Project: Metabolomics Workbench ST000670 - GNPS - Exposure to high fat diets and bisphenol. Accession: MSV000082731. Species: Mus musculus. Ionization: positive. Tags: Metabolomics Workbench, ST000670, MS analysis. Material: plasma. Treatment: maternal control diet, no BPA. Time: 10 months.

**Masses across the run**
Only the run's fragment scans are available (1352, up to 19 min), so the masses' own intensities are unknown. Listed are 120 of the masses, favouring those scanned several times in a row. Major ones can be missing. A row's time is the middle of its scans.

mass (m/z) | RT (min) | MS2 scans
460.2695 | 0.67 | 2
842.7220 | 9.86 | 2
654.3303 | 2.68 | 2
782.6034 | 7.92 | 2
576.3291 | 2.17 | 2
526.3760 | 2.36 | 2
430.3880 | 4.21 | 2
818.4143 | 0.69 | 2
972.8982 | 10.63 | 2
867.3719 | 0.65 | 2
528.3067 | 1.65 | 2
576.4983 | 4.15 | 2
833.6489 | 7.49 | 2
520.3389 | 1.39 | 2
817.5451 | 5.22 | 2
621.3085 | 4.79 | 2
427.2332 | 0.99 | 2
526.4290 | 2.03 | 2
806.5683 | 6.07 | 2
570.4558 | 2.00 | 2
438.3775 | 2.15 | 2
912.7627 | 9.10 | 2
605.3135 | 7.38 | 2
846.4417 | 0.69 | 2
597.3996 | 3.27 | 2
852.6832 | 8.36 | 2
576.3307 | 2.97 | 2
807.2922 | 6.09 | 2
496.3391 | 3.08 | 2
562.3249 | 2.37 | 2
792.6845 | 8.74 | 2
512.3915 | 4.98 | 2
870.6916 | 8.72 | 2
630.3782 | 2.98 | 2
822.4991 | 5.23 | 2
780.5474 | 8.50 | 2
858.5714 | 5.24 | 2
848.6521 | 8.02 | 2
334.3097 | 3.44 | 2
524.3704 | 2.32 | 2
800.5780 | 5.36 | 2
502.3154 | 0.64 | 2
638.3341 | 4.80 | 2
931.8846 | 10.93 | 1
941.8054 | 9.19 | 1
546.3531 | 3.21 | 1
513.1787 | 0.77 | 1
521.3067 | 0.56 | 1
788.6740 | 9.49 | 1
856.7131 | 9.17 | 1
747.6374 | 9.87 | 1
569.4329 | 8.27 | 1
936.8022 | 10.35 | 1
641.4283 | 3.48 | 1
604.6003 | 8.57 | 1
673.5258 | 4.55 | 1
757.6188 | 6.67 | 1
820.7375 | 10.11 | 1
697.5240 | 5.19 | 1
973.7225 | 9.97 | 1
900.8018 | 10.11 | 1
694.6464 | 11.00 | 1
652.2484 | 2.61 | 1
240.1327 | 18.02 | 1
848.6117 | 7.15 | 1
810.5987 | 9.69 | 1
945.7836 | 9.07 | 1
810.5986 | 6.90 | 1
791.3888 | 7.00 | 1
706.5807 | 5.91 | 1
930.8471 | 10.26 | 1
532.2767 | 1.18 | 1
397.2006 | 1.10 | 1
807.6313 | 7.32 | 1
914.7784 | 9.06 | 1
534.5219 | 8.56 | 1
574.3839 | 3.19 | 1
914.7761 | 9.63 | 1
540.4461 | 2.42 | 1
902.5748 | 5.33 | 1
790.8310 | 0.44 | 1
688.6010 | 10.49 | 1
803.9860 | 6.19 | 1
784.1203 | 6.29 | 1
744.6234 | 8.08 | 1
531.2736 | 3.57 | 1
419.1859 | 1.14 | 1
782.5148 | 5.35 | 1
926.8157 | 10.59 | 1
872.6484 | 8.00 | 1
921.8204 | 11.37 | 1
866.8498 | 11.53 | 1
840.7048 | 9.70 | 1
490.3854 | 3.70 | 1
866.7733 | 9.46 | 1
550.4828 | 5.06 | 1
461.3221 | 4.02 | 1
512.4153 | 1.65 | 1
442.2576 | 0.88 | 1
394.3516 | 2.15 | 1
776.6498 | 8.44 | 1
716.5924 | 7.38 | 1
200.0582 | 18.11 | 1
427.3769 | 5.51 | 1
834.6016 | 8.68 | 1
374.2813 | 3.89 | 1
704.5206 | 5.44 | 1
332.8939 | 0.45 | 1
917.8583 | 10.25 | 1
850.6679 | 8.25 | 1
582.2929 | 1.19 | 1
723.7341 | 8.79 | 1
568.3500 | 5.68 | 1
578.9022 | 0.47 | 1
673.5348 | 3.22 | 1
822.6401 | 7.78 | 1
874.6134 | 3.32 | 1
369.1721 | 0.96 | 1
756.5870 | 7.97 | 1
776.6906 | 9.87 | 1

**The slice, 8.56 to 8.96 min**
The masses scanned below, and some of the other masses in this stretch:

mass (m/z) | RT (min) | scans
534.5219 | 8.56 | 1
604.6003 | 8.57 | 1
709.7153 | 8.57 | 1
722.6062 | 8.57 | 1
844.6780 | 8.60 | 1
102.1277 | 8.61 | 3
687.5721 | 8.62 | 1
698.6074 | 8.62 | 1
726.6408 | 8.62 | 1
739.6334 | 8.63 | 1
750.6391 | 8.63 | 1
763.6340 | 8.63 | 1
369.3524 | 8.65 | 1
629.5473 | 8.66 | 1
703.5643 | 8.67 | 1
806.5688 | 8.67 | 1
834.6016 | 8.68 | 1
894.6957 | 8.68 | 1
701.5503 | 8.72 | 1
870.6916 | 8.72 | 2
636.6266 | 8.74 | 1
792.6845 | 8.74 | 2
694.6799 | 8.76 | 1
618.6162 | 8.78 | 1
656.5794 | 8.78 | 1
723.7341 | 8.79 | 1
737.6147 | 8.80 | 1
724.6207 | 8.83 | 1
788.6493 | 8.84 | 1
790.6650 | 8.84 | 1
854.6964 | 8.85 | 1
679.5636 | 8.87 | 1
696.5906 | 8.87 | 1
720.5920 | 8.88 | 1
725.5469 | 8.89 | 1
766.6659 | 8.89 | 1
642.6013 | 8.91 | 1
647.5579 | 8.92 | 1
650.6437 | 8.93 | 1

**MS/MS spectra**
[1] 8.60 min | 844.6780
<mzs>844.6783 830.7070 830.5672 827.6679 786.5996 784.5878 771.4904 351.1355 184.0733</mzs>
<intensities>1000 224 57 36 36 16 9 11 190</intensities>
PC 40:1, C48H94NO8P, [M+H]+; phosphatidylcholine by its class-specific fragments. Sum composition; the individual chains are not resolved.
Annotated peaks:
- 184.0733 = C5H15NO4P+
- 351.1355 = C18H24O5P+
- 786.5996 = C44H85NO8P+
- 844.6783 = precursor

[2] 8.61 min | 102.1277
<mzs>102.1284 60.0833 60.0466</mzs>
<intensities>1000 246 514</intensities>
Best ion formula, uncertain: C6H16N+. May be an in-source fragment.

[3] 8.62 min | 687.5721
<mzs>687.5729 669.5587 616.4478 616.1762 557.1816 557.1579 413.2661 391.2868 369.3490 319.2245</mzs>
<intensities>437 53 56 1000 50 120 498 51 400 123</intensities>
Best ion formula, uncertain: C47H75O3+. This scan alone may not settle the call. Some main peaks are unassigned, so the spectrum may be mixed.

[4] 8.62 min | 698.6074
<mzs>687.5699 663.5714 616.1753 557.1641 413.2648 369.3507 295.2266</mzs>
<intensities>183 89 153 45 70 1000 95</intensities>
C45H80NO4+; most likely C45H76O4 as [M+NH4]+. No structure assigned. (p = 0.95). Likely class: Steroids and steroid derivatives.
Annotated peaks:
- 295.2266 = C18H31O3+
- 369.3507 = C27H45+
- 663.5714 = C45H75O3+

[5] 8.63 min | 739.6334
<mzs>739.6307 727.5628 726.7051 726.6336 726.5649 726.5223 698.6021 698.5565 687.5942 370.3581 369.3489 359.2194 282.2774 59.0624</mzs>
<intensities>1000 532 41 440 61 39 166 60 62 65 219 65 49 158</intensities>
Best ion formula, uncertain: C47H83N2O4+. Another ion of the same compound would help confirm this.

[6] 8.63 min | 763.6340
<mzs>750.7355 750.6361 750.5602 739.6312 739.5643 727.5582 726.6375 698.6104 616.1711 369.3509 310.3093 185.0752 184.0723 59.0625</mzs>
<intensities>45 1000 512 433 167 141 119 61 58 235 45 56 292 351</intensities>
Best ion formula, uncertain: C49H83N2O4+. Another ion of the same compound would help confirm this.

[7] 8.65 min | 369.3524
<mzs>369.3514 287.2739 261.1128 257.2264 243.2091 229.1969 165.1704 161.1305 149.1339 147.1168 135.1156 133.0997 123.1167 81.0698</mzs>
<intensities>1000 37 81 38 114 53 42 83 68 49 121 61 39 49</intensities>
The ion is C27H45+. This scan alone may not settle the call.

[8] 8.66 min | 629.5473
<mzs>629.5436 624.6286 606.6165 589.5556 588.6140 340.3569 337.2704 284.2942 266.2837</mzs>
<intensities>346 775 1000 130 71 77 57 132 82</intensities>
Reads as inorganic or metal-containing ion. (p = 0.80)

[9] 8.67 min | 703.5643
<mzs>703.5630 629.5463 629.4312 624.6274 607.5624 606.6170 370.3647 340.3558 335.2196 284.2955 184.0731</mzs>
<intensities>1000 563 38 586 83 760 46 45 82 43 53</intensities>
Appears at about the same time as scan 4, and together they fit one molecule, C45H76O4, as [M+NH4]+ there and [M+Na]+ here. That would make the ion C45H76NaO4+.

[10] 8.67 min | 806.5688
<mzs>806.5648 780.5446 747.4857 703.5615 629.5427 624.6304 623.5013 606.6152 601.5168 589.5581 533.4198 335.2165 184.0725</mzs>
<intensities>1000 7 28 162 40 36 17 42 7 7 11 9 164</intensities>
Fragments are those of a phosphatidylcholine. Mass fits PC 38:6, C46H80NO8P, as [M+H]+. Only the total of carbons and double bonds is known.
Annotated peaks:
- 184.0725 = C5H15NO4P+
- 533.4198 = C33H57O5+
- 601.5168 = C39H69O4+
- 806.5648 = precursor

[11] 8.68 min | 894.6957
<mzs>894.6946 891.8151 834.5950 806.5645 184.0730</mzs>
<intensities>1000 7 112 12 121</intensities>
Best ion formula, uncertain: C52H97NO8P+. (p = 0.68).
Annotated peaks:
- 184.0730 = C5H15NO4P+
- 894.6946 = precursor

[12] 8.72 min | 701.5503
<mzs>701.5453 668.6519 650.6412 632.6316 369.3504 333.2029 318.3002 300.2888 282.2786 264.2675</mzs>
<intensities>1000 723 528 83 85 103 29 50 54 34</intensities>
Best ion formula, uncertain: C45H74NaO4+. Another ion of the same compound would help confirm this. Some main peaks are unassigned, so the spectrum may be mixed.

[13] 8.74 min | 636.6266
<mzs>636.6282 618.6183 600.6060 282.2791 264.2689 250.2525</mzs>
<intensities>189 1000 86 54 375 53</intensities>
Fragments are those of a ceramide. Mass fits Cer 18:1;O2/23:0, C41H81NO3, as [M+H]+. Double-bond positions are not determined.
Annotated peaks:
- 250.2525 = C17H32N+
- 264.2689 = C18H34N+
- 282.2791 = C18H36NO+
- 600.6060 = C41H78NO+
- 618.6183 = C41H80NO2+
- 636.6282 = precursor

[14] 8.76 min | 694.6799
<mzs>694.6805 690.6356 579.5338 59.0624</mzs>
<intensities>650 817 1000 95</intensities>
Reads as inorganic or metal-containing ion. (p = 0.80)

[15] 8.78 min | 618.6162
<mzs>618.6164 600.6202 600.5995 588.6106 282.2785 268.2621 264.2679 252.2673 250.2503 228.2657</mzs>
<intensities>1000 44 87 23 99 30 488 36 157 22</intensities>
Appears at about the same time as scan 13, and together they fit one molecule, C41H81NO3, as [M+H]+ there and [M+H-H2O]+ here. The ion is then C41H80NO2+.
Annotated peaks:
- 252.2673 = C17H34N+
- 264.2679 = C18H34N+
- 268.2621 = C17H34NO+
- 282.2785 = C18H36NO+
- 588.6106 = C40H78NO+
- 618.6164 = precursor

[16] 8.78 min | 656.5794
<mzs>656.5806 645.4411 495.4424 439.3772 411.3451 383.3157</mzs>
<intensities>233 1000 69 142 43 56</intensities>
The ion is C39H78NO6+. Some main peaks are unassigned, so the spectrum may be mixed.

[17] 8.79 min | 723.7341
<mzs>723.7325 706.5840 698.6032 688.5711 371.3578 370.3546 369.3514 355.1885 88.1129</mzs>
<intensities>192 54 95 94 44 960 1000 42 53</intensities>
Small ions: 88.1129 C5H14N+. Candidate ion formulas, none certain: C46H95N2O3+, score 0.37.

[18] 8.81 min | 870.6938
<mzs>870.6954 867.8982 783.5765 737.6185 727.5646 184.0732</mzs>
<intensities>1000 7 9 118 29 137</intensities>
Lipid: PC 42:2 (C50H96NO8P, [M+H]+). Sum composition; the individual chains are not resolved.
Annotated peaks:
- 184.0732 = C5H15NO4P+
- 727.5646 = C42H80O7P+
- 737.6185 = C45H86O5P+
- 870.6954 = precursor

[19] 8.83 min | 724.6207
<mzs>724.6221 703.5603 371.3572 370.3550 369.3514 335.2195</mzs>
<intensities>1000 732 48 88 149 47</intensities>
Best ion formula, uncertain: C47H82NO4+. This scan alone may not settle the call.

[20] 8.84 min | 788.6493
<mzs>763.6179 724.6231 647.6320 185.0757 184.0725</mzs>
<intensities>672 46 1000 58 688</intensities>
The ion is C45H91NO7P+. (p = 0.99). Likely class: Glycerophospholipids.
Annotated peaks:
- 184.0725 = C5H15NO4P+
- 647.6320 = C43H83O3+
- 724.6231 = C40H87NO7P+

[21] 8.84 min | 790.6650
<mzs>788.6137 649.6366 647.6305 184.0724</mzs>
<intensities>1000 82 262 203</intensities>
Best ion formula, uncertain: C45H93NO7P+.

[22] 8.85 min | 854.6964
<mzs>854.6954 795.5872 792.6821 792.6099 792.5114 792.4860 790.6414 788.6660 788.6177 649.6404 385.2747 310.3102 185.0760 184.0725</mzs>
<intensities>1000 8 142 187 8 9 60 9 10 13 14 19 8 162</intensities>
Lipid: PC O-42:3 (C50H96NO7P, [M+H]+).
Annotated peaks:
- 184.0725 = C5H15NO4P+
- 310.3102 = C20H40NO+
- 385.2747 = C25H37O3+
- 788.6660 = C49H91NO4P+
- 854.6954 = precursor

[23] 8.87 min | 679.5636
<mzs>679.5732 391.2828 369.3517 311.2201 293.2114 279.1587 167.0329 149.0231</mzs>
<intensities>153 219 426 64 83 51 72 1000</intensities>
Best ion formula, uncertain: C45H75O4+. Another ion of the same compound would help confirm this. (p = 0.61).
Annotated peaks:
- 149.0231 = C8H5O3+
- 279.1587 = C16H23O4+
- 293.2114 = C18H29O3+
- 311.2201 = C18H31O4+
- 369.3517 = C27H45+
- 391.2828 = C24H39O4+
- 679.5732 = precursor

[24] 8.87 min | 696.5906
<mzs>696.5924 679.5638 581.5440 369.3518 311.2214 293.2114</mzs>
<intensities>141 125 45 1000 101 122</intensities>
C45H78NO4+; most likely C45H74O4 as [M+NH4]+. No structure assigned. (p = 0.99). Likely class: Steroids and steroid derivatives.
Annotated peaks:
- 293.2114 = C18H29O3+
- 311.2214 = C18H31O4+
- 369.3518 = C27H45+
- 679.5638 = C45H75O4+
- 696.5924 = precursor

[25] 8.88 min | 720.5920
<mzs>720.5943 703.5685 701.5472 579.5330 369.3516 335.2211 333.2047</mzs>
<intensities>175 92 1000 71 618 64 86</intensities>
Best ion formula, uncertain: C47H78NO4+. Some main peaks are unassigned, so the spectrum may be mixed.

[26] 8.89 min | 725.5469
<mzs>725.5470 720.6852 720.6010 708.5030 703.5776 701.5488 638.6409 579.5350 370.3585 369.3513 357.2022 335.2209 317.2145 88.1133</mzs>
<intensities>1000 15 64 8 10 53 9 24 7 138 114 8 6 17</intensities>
Tentatively CCCCCC(O)C=CC1C(=O)C=CC1CC=CCCCC(=O)OC1CCC2(C)C(=CCC3C2CCC2(C)C(C(C)CCCC(C)C)CCC32)C1 (C47H74O4, [M+Na]+). (p = 0.62). Likely class: Steroids and steroid derivatives. Another ion of the same compound would help confirm this.
Annotated peaks:
- 357.2022 = C20H30NaO4+
- 725.5470 = precursor

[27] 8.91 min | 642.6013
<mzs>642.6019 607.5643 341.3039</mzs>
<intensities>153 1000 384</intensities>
Lipid: DG 18:0_18:0 (C39H76O5, [M+NH4]+). The spectrum gives chain length, not branching or attachment site.
Annotated peaks:
- 341.3039 = C21H41O3+
- 607.5643 = C39H75O4+
- 642.6019 = precursor

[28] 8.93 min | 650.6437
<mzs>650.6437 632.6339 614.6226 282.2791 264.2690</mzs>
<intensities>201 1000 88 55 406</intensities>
Lipid: Cer 18:1;O2/24:0 (C42H83NO3, [M+H]+).
Annotated peaks:
- 264.2690 = C18H34N+
- 282.2791 = C18H36NO+
- 614.6226 = C42H80NO+
- 632.6339 = C42H82NO2+
- 650.6437 = precursor

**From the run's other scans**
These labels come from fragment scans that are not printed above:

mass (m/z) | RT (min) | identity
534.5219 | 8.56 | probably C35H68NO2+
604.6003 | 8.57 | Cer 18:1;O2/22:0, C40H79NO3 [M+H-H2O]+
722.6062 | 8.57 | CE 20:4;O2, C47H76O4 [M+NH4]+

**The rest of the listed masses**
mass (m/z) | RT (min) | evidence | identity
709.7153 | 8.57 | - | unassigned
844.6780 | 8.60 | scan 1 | PC 40:1, C48H94NO8P [M+H]+
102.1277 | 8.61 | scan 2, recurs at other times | tentatively C6H16N+ (perhaps background, or a peak's tail)
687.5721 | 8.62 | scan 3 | tentatively C47H75O3+ (the spectrum may be mixed)
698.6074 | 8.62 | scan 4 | probably C45H76O4 [M+NH4]+
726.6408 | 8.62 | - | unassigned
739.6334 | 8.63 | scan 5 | tentatively C47H83N2O4+
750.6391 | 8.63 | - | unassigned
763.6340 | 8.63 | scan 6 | tentatively C49H83N2O4+
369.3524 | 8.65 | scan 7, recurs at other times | probably C27H45+ (perhaps background, or a peak's tail)
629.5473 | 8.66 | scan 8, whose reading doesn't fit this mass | unassigned
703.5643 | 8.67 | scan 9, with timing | probably [M+Na]+ of the molecule that gives 698.6074 (C45H76O4)
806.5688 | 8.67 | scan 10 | PC 38:6, C46H80NO8P [M+H]+
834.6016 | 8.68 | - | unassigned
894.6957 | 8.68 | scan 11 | tentatively C52H97NO8P+
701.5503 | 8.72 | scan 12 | tentatively C45H74NaO4+ (the spectrum may be mixed)
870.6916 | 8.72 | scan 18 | PC 42:2, C50H96NO8P [M+H]+
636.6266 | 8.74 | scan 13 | Cer 18:1;O2/23:0, C41H81NO3 [M+H]+
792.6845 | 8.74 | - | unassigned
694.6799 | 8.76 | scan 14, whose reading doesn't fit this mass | unassigned
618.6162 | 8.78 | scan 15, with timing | probably [M+H-H2O]+ of the molecule that gives 636.6266 (Cer 18:1;O2/23:0)
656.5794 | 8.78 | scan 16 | probably C39H78NO6+ (the spectrum may be mixed)
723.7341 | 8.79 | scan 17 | unassigned
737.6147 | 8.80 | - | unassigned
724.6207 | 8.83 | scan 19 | tentatively C47H82NO4+
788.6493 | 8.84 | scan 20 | C45H91NO7P+
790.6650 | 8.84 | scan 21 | tentatively C45H93NO7P+
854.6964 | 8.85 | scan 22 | PC O-42:3, C50H96NO7P [M+H]+
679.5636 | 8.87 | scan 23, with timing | probably [M+H]+ of the molecule that gives 696.5906 (C45H74O4)
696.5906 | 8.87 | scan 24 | probably C45H74O4 [M+NH4]+
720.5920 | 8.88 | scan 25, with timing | probably [M+NH4]+ of the molecule that gives 725.5469 (C47H74O4)
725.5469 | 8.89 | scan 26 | tentatively CCCCCC(O)C=CC1C(=O)C=CC1CC=CCCCC(=O)OC1CCC2(C)C(=CCC3C2CCC2(C)C(C(C)CCCC(C)C)CCC32)C1, C47H74O4 [M+Na]+
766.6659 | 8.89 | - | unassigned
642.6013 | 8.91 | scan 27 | DG 18:0_18:0, C39H76O5 [M+NH4]+
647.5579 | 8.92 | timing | probably [M+Na]+ of the molecule that gives 642.6013 (DG 18:0_18:0)
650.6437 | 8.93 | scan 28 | Cer 18:1;O2/24:0, C42H83NO3 [M+H]+

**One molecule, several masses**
- At 8.62 min, 2 masses probably come from one molecule, C45H76O4: 698.6074 [M+NH4]+ and 703.5643 [M+Na]+.
- At 8.74 min, 2 masses probably come from one molecule, Cer 18:1;O2/23:0 (C41H81NO3): 636.6266 [M+H]+ and 618.6162 [M+H-H2O]+.
- At 8.87 min, 2 masses probably come from one molecule, C45H74O4: 696.5906 [M+NH4]+ and 679.5636 [M+H]+.
- At 8.89 min, 2 masses probably come from one molecule, tentatively CCCCCC(O)C=CC1C(=O)C=CC1CC=CCCCC(=O)OC1CCC2(C)C(=CCC3C2CCC2(C)C(C(C)CCCC(C)C)CCC32)C1 (C47H74O4): 725.5469 [M+Na]+ and 720.5920 [M+NH4]+.
- At 8.91 min, 2 masses probably come from one molecule, DG 18:0_18:0 (C39H76O5): 642.6013 [M+NH4]+ and 647.5579 [M+Na]+.